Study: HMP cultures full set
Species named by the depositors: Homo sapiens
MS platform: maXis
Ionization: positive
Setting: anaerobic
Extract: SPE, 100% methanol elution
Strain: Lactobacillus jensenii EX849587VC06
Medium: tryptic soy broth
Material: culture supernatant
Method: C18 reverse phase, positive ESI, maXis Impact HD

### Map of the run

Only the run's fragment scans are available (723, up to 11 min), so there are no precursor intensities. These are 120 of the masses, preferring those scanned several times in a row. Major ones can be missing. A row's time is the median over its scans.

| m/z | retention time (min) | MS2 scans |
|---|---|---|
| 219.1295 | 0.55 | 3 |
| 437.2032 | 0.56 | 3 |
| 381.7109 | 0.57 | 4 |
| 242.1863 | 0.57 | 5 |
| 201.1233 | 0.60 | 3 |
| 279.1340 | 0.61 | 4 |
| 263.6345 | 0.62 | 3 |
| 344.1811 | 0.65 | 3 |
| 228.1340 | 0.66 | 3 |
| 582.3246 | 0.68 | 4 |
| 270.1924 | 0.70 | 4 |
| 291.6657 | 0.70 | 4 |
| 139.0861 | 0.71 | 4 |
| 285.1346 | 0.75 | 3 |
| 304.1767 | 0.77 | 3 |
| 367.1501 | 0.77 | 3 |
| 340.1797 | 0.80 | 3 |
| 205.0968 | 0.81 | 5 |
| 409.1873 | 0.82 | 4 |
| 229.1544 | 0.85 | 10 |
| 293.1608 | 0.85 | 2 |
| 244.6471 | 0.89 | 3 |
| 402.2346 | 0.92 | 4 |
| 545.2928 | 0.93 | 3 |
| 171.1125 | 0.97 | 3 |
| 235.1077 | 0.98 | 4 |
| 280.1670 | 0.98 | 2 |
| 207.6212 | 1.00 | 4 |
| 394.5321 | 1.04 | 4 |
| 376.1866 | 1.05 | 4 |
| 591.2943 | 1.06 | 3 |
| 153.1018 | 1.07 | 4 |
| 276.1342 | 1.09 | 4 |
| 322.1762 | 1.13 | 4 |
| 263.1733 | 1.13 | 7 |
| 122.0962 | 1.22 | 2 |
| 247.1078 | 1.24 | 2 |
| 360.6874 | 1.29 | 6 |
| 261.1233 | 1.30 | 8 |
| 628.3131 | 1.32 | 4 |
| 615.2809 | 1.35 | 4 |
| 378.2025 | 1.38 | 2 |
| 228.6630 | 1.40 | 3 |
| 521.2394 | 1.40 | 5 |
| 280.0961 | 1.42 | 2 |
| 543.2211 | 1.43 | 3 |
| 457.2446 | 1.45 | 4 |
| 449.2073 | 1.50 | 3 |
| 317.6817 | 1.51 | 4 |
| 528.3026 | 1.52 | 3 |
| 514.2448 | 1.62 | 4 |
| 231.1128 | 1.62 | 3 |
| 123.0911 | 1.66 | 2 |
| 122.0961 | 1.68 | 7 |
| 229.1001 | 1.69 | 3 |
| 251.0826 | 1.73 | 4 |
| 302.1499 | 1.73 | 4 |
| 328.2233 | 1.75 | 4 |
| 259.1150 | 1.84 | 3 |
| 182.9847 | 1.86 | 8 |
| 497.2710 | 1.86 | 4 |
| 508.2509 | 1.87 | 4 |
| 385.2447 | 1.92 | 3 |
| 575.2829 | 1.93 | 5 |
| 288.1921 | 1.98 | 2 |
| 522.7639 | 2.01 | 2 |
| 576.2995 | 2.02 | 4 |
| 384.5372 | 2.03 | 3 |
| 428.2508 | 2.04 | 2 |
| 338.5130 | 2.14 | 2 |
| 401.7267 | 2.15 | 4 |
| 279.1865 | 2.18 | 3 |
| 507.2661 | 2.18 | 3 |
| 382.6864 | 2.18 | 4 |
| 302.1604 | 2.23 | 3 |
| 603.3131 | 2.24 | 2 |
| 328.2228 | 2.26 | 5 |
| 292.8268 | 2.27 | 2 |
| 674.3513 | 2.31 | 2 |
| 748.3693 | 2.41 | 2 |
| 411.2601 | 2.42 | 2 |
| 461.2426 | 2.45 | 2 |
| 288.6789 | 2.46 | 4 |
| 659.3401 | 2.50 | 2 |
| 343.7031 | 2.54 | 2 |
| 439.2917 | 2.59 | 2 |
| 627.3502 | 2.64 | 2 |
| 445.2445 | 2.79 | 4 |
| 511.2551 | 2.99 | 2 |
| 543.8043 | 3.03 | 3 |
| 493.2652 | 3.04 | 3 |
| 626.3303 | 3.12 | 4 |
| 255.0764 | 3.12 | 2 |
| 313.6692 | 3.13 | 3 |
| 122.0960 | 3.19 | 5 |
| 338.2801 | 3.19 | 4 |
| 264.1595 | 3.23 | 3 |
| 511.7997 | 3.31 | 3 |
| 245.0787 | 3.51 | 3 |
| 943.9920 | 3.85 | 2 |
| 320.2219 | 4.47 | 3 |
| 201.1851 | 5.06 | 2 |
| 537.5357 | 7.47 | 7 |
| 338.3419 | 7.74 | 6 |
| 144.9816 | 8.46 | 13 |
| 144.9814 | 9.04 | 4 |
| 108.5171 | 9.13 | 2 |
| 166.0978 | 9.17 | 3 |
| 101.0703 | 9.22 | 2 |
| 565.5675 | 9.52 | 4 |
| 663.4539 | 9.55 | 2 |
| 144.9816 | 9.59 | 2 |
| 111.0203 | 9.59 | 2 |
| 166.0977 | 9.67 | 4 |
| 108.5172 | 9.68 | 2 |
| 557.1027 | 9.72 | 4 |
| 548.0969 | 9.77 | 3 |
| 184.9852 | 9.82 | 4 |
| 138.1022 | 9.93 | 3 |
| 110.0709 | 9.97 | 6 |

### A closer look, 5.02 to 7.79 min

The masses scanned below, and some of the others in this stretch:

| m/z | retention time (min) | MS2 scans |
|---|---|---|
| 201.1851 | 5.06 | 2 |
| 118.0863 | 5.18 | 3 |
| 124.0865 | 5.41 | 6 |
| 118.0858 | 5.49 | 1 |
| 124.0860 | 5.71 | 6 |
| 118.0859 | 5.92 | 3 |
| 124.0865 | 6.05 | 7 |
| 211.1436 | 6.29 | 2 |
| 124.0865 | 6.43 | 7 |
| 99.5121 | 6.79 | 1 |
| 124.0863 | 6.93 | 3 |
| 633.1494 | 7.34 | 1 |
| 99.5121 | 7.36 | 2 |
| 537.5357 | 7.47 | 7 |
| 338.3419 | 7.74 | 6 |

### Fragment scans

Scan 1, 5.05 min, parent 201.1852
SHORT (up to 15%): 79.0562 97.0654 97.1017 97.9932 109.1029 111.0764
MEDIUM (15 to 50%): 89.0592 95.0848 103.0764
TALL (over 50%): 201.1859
Small ions: 97.1017 C7H13+, 89.0592 C4H9O2+. Often a marker: 89.0592 (polyethylene glycol unit); isomers are possible.

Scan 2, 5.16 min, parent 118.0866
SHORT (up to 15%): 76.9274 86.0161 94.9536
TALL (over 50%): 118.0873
Best ion formula, uncertain: C5H12NO2+.

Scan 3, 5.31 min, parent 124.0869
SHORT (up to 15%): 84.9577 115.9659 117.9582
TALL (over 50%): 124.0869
Best ion formula, uncertain: C6H10N3+. This scan alone may not settle the call.

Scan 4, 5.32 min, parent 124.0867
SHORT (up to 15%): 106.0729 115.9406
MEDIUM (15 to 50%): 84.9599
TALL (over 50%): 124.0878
Likely formula C6H9N3 ([M+H]+, ion C6H10N3+).

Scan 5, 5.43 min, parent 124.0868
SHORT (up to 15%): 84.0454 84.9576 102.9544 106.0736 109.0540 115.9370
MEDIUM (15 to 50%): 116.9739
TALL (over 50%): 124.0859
Ion formula C6H10N3+; adduct and structure open. This scan alone may not settle the call.

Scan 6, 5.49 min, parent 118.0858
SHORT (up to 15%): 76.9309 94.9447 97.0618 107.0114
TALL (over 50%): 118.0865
Best ion formula, uncertain: C5H12NO2+.

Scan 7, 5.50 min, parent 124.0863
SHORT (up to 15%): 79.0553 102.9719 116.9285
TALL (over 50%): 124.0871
Ion formula C6H10N3+; adduct and structure open. This scan alone may not settle the call.

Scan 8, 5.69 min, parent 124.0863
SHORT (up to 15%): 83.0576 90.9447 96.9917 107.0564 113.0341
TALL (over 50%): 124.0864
Best ion formula, uncertain: C6H10N3+.

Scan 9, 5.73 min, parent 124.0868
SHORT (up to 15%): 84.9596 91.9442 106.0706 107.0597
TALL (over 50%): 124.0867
Likely formula C6H9N3 ([M+H]+, ion C6H10N3+).

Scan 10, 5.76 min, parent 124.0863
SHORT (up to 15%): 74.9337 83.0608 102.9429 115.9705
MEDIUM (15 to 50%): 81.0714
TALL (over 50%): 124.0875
Best ion formula, uncertain: C6H10N3+. This scan alone may not settle the call.

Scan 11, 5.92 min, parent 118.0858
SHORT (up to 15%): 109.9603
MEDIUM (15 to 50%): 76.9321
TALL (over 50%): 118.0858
Ion formula C5H12NO2+; adduct and structure open. This scan alone may not settle the call.

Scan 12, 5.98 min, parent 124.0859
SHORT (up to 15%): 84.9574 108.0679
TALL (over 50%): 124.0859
Ion formula C6H10N3+; adduct and structure open. This scan alone may not settle the call.

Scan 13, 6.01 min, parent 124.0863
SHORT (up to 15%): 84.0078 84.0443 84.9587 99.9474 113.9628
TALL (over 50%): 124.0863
Best ion formula, uncertain: C6H10N3+.

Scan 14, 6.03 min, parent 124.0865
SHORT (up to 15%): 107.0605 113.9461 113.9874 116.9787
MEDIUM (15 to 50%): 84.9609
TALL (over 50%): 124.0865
Best ion formula, uncertain: C6H10N3+.

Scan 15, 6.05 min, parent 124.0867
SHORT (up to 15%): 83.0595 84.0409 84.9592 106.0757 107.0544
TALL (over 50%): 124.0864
Best ion formula, uncertain: C6H10N3+.

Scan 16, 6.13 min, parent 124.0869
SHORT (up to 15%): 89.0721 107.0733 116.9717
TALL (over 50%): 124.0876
Best ion formula, uncertain: C6H10N3+.

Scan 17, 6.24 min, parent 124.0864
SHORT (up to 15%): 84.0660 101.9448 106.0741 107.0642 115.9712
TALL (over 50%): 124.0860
Best ion formula, uncertain: C6H10N3+.

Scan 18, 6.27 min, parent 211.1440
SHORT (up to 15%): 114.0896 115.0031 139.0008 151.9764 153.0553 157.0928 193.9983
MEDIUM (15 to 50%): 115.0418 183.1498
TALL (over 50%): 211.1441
Likely formula C11H18N2O2 ([M+H]+, ion C11H19N2O2+).

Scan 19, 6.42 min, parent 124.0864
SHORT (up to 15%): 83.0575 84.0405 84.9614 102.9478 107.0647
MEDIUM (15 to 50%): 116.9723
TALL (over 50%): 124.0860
Ion formula C6H10N3+; adduct and structure open. This scan alone may not settle the call.

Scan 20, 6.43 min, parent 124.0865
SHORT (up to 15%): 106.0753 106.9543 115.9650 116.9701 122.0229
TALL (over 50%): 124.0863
Best ion formula, uncertain: C6H10N3+.

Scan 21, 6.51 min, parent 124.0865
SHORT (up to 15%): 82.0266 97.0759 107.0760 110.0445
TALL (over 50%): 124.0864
Best ion formula, uncertain: C6H10N3+.

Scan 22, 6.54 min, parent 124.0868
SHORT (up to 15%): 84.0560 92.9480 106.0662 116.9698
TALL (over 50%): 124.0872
Likely formula C6H9N3 ([M+H]+, ion C6H10N3+).

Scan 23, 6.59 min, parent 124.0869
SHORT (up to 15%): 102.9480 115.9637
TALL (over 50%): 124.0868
Best ion formula, uncertain: C6H10N3+. This scan alone may not settle the call.

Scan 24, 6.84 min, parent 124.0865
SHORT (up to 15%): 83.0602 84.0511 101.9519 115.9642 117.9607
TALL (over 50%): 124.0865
Ion formula C6H10N3+; adduct and structure open.

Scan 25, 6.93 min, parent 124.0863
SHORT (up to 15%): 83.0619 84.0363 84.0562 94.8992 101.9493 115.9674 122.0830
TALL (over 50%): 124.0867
Best ion formula, uncertain: C6H10N3+.

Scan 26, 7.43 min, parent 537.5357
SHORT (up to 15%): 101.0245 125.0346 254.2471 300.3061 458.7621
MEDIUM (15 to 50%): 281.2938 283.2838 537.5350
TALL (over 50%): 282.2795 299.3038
[M+H]+ of C34H68N2O2; a weak lead is N-[2-(hexadecanoylamino)ethyl]hexadecanamide, CCCCCCCCCCCCCCCC(=O)NCCNC(=O)CCCCCCCCCCCCCCC or something close to it. Class: Fatty Acyls.
Peak formulas, by exact mass:
- 537.5350 = C34H69N2O2+ (precursor)
- 299.3038 = C18H39N2O+
- 282.2795 = C18H36NO+
- 281.2938 = C18H37N2+

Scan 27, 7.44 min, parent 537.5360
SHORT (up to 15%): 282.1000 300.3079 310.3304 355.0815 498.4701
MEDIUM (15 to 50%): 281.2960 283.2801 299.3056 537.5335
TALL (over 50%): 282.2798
[M+H]+ of C34H68N2O2; a weak lead is N-[2-(hexadecanoylamino)ethyl]hexadecanamide, CCCCCCCCCCCCCCCC(=O)NCCNC(=O)CCCCCCCCCCCCCCC or something close to it. Class: Fatty Acyls. This scan alone may not settle the call.
Peak formulas, by exact mass:
- 537.5335 = C34H69N2O2+ (precursor)
- 299.3056 = C18H39N2O+
- 282.2798 = C18H36NO+
- 281.2960 = C18H37N2+

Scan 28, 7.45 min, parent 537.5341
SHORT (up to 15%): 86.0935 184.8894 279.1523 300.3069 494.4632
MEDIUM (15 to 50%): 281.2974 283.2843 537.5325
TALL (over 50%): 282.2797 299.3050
[M+H]+ of C34H68N2O2; a weak lead is N-[2-(hexadecanoylamino)ethyl]hexadecanamide, CCCCCCCCCCCCCCCC(=O)NCCNC(=O)CCCCCCCCCCCCCCC or something close to it. Class: Fatty Acyls. This scan alone may not settle the call.
Peak formulas, by exact mass:
- 537.5325 = C34H69N2O2+ (precursor)
- 299.3050 = C18H39N2O+
- 282.2797 = C18H36NO+

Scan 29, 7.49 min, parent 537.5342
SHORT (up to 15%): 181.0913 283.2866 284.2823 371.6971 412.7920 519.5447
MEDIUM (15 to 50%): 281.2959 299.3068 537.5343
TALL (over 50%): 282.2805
[M+H]+ of C34H68N2O2; a weak lead is N-[2-(hexadecanoylamino)ethyl]hexadecanamide, CCCCCCCCCCCCCCCC(=O)NCCNC(=O)CCCCCCCCCCCCCCC or something close to it. Class: Fatty Acyls. This scan alone may not settle the call.
Peak formulas, by exact mass:
- 537.5343 = C34H69N2O2+ (precursor)
- 299.3068 = C18H39N2O+
- 282.2805 = C18H36NO+
- 281.2959 = C18H37N2+

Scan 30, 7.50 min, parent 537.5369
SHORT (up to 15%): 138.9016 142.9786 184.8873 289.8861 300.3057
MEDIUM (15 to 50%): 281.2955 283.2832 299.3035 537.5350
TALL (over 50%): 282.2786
[M+H]+ of C34H68N2O2; a weak lead is N-[2-(hexadecanoylamino)ethyl]hexadecanamide, CCCCCCCCCCCCCCCC(=O)NCCNC(=O)CCCCCCCCCCCCCCC or something close to it. Class: Fatty Acyls. This scan alone may not settle the call.
Peak formulas, by exact mass:
- 537.5350 = C34H69N2O2+ (precursor)
- 299.3035 = C18H39N2O+
- 282.2786 = C18H36NO+
- 281.2955 = C18H37N2+

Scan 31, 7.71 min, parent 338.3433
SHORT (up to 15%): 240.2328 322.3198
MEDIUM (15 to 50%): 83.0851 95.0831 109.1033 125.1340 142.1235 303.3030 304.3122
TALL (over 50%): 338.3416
Likely formula C22H43NO ([M+H]+, ion C22H44NO+).

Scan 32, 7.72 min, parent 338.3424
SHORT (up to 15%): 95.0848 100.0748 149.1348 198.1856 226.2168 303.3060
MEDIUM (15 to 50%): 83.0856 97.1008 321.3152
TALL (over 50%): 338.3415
Tentatively the lipid FA 22:1 amide (C22H43NO, [M+H]+).
Peak formulas, by exact mass:
- 338.3415 = C22H44NO+ (precursor)
- 321.3152 = C22H41O+
- 303.3060 = C22H39+
- 226.2168 = C14H28NO+
- 198.1856 = C12H24NO+
- 100.0748 = C5H10NO+
- 97.1008 = C7H13+
- 95.0848 = C7H11+
- 83.0856 = C6H11+

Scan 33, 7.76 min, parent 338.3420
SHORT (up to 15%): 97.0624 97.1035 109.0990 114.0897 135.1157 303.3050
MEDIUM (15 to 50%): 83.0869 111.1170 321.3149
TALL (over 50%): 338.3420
Tentatively the lipid FA 22:1 amide (C22H43NO, [M+H]+).
Peak formulas, by exact mass:
- 338.3420 = C22H44NO+ (precursor)
- 321.3149 = C22H41O+
- 303.3050 = C22H39+
- 135.1157 = C10H15+
- 111.1170 = C8H15+

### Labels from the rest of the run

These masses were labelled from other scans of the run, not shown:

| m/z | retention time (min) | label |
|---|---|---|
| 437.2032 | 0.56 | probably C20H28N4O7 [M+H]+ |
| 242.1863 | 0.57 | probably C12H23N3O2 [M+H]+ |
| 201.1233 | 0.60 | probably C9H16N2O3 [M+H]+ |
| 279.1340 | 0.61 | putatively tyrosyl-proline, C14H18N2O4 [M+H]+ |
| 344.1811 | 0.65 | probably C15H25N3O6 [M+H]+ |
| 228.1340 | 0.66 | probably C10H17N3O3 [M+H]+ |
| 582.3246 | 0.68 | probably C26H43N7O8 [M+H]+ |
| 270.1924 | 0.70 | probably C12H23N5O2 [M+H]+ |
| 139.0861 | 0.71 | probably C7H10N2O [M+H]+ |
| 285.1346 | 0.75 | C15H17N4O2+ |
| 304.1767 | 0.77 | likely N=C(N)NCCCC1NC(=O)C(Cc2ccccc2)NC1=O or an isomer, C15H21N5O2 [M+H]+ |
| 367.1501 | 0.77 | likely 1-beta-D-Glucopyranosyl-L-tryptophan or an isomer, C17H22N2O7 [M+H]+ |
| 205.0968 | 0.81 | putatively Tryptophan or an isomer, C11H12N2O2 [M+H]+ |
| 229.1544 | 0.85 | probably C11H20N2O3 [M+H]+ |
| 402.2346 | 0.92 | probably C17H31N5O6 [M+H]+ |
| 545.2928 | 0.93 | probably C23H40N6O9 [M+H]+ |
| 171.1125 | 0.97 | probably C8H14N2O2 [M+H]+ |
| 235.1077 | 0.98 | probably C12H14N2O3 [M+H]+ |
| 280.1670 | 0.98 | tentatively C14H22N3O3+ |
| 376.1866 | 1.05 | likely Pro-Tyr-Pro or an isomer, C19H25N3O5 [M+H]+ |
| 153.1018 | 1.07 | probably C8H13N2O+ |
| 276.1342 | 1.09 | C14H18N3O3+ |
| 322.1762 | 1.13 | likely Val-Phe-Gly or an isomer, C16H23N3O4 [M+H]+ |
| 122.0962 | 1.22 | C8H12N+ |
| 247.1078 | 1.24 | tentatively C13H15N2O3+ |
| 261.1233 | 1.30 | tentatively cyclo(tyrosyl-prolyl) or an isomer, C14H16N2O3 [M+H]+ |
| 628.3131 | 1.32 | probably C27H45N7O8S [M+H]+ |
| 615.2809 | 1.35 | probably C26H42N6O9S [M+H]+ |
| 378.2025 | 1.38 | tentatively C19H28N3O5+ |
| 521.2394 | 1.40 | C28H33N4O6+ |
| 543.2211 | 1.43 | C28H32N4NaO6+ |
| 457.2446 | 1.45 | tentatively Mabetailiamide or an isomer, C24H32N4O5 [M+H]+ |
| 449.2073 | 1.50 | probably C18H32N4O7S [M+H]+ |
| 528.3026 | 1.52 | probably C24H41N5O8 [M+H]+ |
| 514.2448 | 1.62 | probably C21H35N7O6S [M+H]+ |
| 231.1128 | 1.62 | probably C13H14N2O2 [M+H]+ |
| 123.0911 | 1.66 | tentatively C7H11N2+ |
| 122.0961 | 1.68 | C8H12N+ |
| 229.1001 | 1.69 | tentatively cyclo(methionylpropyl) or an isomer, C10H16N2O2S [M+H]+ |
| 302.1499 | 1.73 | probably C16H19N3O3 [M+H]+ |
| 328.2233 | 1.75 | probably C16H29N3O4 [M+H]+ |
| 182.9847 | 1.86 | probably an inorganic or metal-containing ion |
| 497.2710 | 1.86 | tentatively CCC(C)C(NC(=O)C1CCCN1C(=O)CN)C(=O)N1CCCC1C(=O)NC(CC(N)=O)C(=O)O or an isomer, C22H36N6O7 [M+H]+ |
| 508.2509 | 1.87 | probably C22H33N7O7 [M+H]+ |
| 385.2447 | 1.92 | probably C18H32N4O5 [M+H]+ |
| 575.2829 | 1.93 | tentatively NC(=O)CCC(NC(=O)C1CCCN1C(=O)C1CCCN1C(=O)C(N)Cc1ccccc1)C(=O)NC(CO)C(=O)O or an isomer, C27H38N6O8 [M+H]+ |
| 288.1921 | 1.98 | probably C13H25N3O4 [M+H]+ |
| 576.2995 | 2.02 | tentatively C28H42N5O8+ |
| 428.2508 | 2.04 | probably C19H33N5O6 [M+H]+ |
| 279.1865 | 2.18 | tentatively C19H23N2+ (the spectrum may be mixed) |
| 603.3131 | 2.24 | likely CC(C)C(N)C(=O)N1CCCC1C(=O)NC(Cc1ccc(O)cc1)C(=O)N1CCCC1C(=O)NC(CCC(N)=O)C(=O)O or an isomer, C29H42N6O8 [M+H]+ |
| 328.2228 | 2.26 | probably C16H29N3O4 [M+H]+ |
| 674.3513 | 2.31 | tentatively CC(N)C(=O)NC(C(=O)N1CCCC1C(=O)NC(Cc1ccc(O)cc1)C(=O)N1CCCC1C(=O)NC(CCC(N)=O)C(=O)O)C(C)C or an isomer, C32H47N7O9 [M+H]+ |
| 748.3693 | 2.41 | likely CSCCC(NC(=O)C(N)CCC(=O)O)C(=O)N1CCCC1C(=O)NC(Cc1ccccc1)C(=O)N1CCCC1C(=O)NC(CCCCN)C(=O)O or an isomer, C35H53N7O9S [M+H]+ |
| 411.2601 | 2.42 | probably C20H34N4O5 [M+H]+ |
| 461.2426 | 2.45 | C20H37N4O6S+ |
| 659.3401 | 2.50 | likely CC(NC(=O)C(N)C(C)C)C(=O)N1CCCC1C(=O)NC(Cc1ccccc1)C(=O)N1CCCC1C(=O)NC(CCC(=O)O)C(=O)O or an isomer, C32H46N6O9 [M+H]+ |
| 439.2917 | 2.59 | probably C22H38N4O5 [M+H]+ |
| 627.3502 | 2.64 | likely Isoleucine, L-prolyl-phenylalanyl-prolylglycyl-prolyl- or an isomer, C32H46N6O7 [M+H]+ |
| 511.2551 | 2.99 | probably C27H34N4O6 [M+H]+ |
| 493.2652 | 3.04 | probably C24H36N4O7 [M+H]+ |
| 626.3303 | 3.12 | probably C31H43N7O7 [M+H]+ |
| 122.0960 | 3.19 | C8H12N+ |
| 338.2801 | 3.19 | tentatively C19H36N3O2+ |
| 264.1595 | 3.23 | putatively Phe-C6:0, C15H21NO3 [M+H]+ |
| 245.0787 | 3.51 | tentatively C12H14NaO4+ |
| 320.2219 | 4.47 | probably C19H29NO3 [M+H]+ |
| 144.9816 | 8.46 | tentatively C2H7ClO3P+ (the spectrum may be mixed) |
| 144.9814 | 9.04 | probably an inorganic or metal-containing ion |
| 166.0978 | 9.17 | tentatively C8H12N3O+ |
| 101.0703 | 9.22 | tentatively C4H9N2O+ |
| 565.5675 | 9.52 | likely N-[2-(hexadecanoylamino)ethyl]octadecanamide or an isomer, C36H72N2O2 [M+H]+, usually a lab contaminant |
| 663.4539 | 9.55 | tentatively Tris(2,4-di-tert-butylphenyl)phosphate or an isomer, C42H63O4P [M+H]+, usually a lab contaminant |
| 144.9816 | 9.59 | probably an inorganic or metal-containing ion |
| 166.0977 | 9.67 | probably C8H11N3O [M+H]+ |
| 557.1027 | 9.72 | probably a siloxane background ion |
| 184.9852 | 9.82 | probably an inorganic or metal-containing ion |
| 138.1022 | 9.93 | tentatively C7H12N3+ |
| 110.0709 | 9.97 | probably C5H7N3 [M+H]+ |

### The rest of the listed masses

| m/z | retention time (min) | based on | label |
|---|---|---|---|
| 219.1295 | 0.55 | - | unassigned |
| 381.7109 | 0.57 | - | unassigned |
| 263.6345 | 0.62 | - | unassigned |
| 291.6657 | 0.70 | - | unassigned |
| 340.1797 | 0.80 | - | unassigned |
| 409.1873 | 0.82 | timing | probably [2M+H]+ of the molecule that gives 205.0968 (putatively Tryptophan or an isomer) |
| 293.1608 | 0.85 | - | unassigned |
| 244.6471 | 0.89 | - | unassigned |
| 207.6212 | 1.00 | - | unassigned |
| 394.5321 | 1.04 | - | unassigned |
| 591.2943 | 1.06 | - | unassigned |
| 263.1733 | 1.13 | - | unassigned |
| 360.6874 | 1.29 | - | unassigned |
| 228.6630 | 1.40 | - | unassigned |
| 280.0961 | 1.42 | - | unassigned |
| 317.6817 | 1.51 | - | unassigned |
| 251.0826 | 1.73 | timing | probably [M+Na]+ of the molecule that gives 229.1001 (tentatively cyclo(methionylpropyl) or an isomer) |
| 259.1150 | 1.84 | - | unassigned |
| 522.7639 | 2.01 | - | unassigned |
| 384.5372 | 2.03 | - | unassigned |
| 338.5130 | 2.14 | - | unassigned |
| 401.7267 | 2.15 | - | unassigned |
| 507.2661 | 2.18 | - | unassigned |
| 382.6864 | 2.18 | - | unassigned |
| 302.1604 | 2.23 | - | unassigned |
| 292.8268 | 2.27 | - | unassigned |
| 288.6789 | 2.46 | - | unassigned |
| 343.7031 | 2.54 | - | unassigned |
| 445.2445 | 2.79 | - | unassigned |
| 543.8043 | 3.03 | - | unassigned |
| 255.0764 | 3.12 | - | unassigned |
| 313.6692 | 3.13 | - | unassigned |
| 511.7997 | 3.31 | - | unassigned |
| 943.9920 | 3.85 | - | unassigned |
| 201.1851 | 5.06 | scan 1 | unassigned |
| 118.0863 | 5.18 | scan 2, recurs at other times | tentatively C5H12NO2+ (perhaps background, or a peak's tail) |
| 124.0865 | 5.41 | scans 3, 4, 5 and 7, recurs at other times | probably C6H9N3 [M+H]+ (perhaps background, or a peak's tail) |
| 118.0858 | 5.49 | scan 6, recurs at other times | tentatively C5H12NO2+ (perhaps background, or a peak's tail) |
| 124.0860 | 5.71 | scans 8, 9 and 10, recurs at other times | probably C6H9N3 [M+H]+ (perhaps background, or a peak's tail) |
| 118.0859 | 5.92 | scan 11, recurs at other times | probably C5H12NO2+ (perhaps background, or a peak's tail) |
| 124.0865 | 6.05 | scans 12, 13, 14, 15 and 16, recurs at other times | probably C6H10N3+ (perhaps background, or a peak's tail) |
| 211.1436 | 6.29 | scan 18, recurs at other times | probably C11H18N2O2 [M+H]+ (perhaps background, or a peak's tail) |
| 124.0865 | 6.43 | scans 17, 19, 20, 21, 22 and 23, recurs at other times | probably C6H9N3 [M+H]+ (perhaps background, or a peak's tail) |
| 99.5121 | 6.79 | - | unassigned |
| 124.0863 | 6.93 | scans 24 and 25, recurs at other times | probably C6H10N3+ (perhaps background, or a peak's tail) |
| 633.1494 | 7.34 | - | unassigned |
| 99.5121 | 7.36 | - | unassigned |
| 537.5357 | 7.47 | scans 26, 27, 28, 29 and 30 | tentatively N-[2-(hexadecanoylamino)ethyl]hexadecanamide or an isomer, C34H68N2O2 [M+H]+, usually a lab contaminant |
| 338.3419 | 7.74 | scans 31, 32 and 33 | tentatively FA 22:1 amide, C22H43NO [M+H]+, usually a lab contaminant |
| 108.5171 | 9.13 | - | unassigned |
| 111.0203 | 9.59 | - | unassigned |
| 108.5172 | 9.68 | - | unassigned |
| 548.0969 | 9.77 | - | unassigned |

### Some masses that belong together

- At 0.81 min, 2 masses probably come from one molecule, putatively Tryptophan or an isomer (C11H12N2O2): 205.0968 [M+H]+ and 409.1873 [2M+H]+.
- At 1.69 min, 2 masses probably come from one molecule, tentatively cyclo(methionylpropyl) or an isomer (C10H16N2O2S): 229.1001 [M+H]+ and 251.0826 [M+Na]+.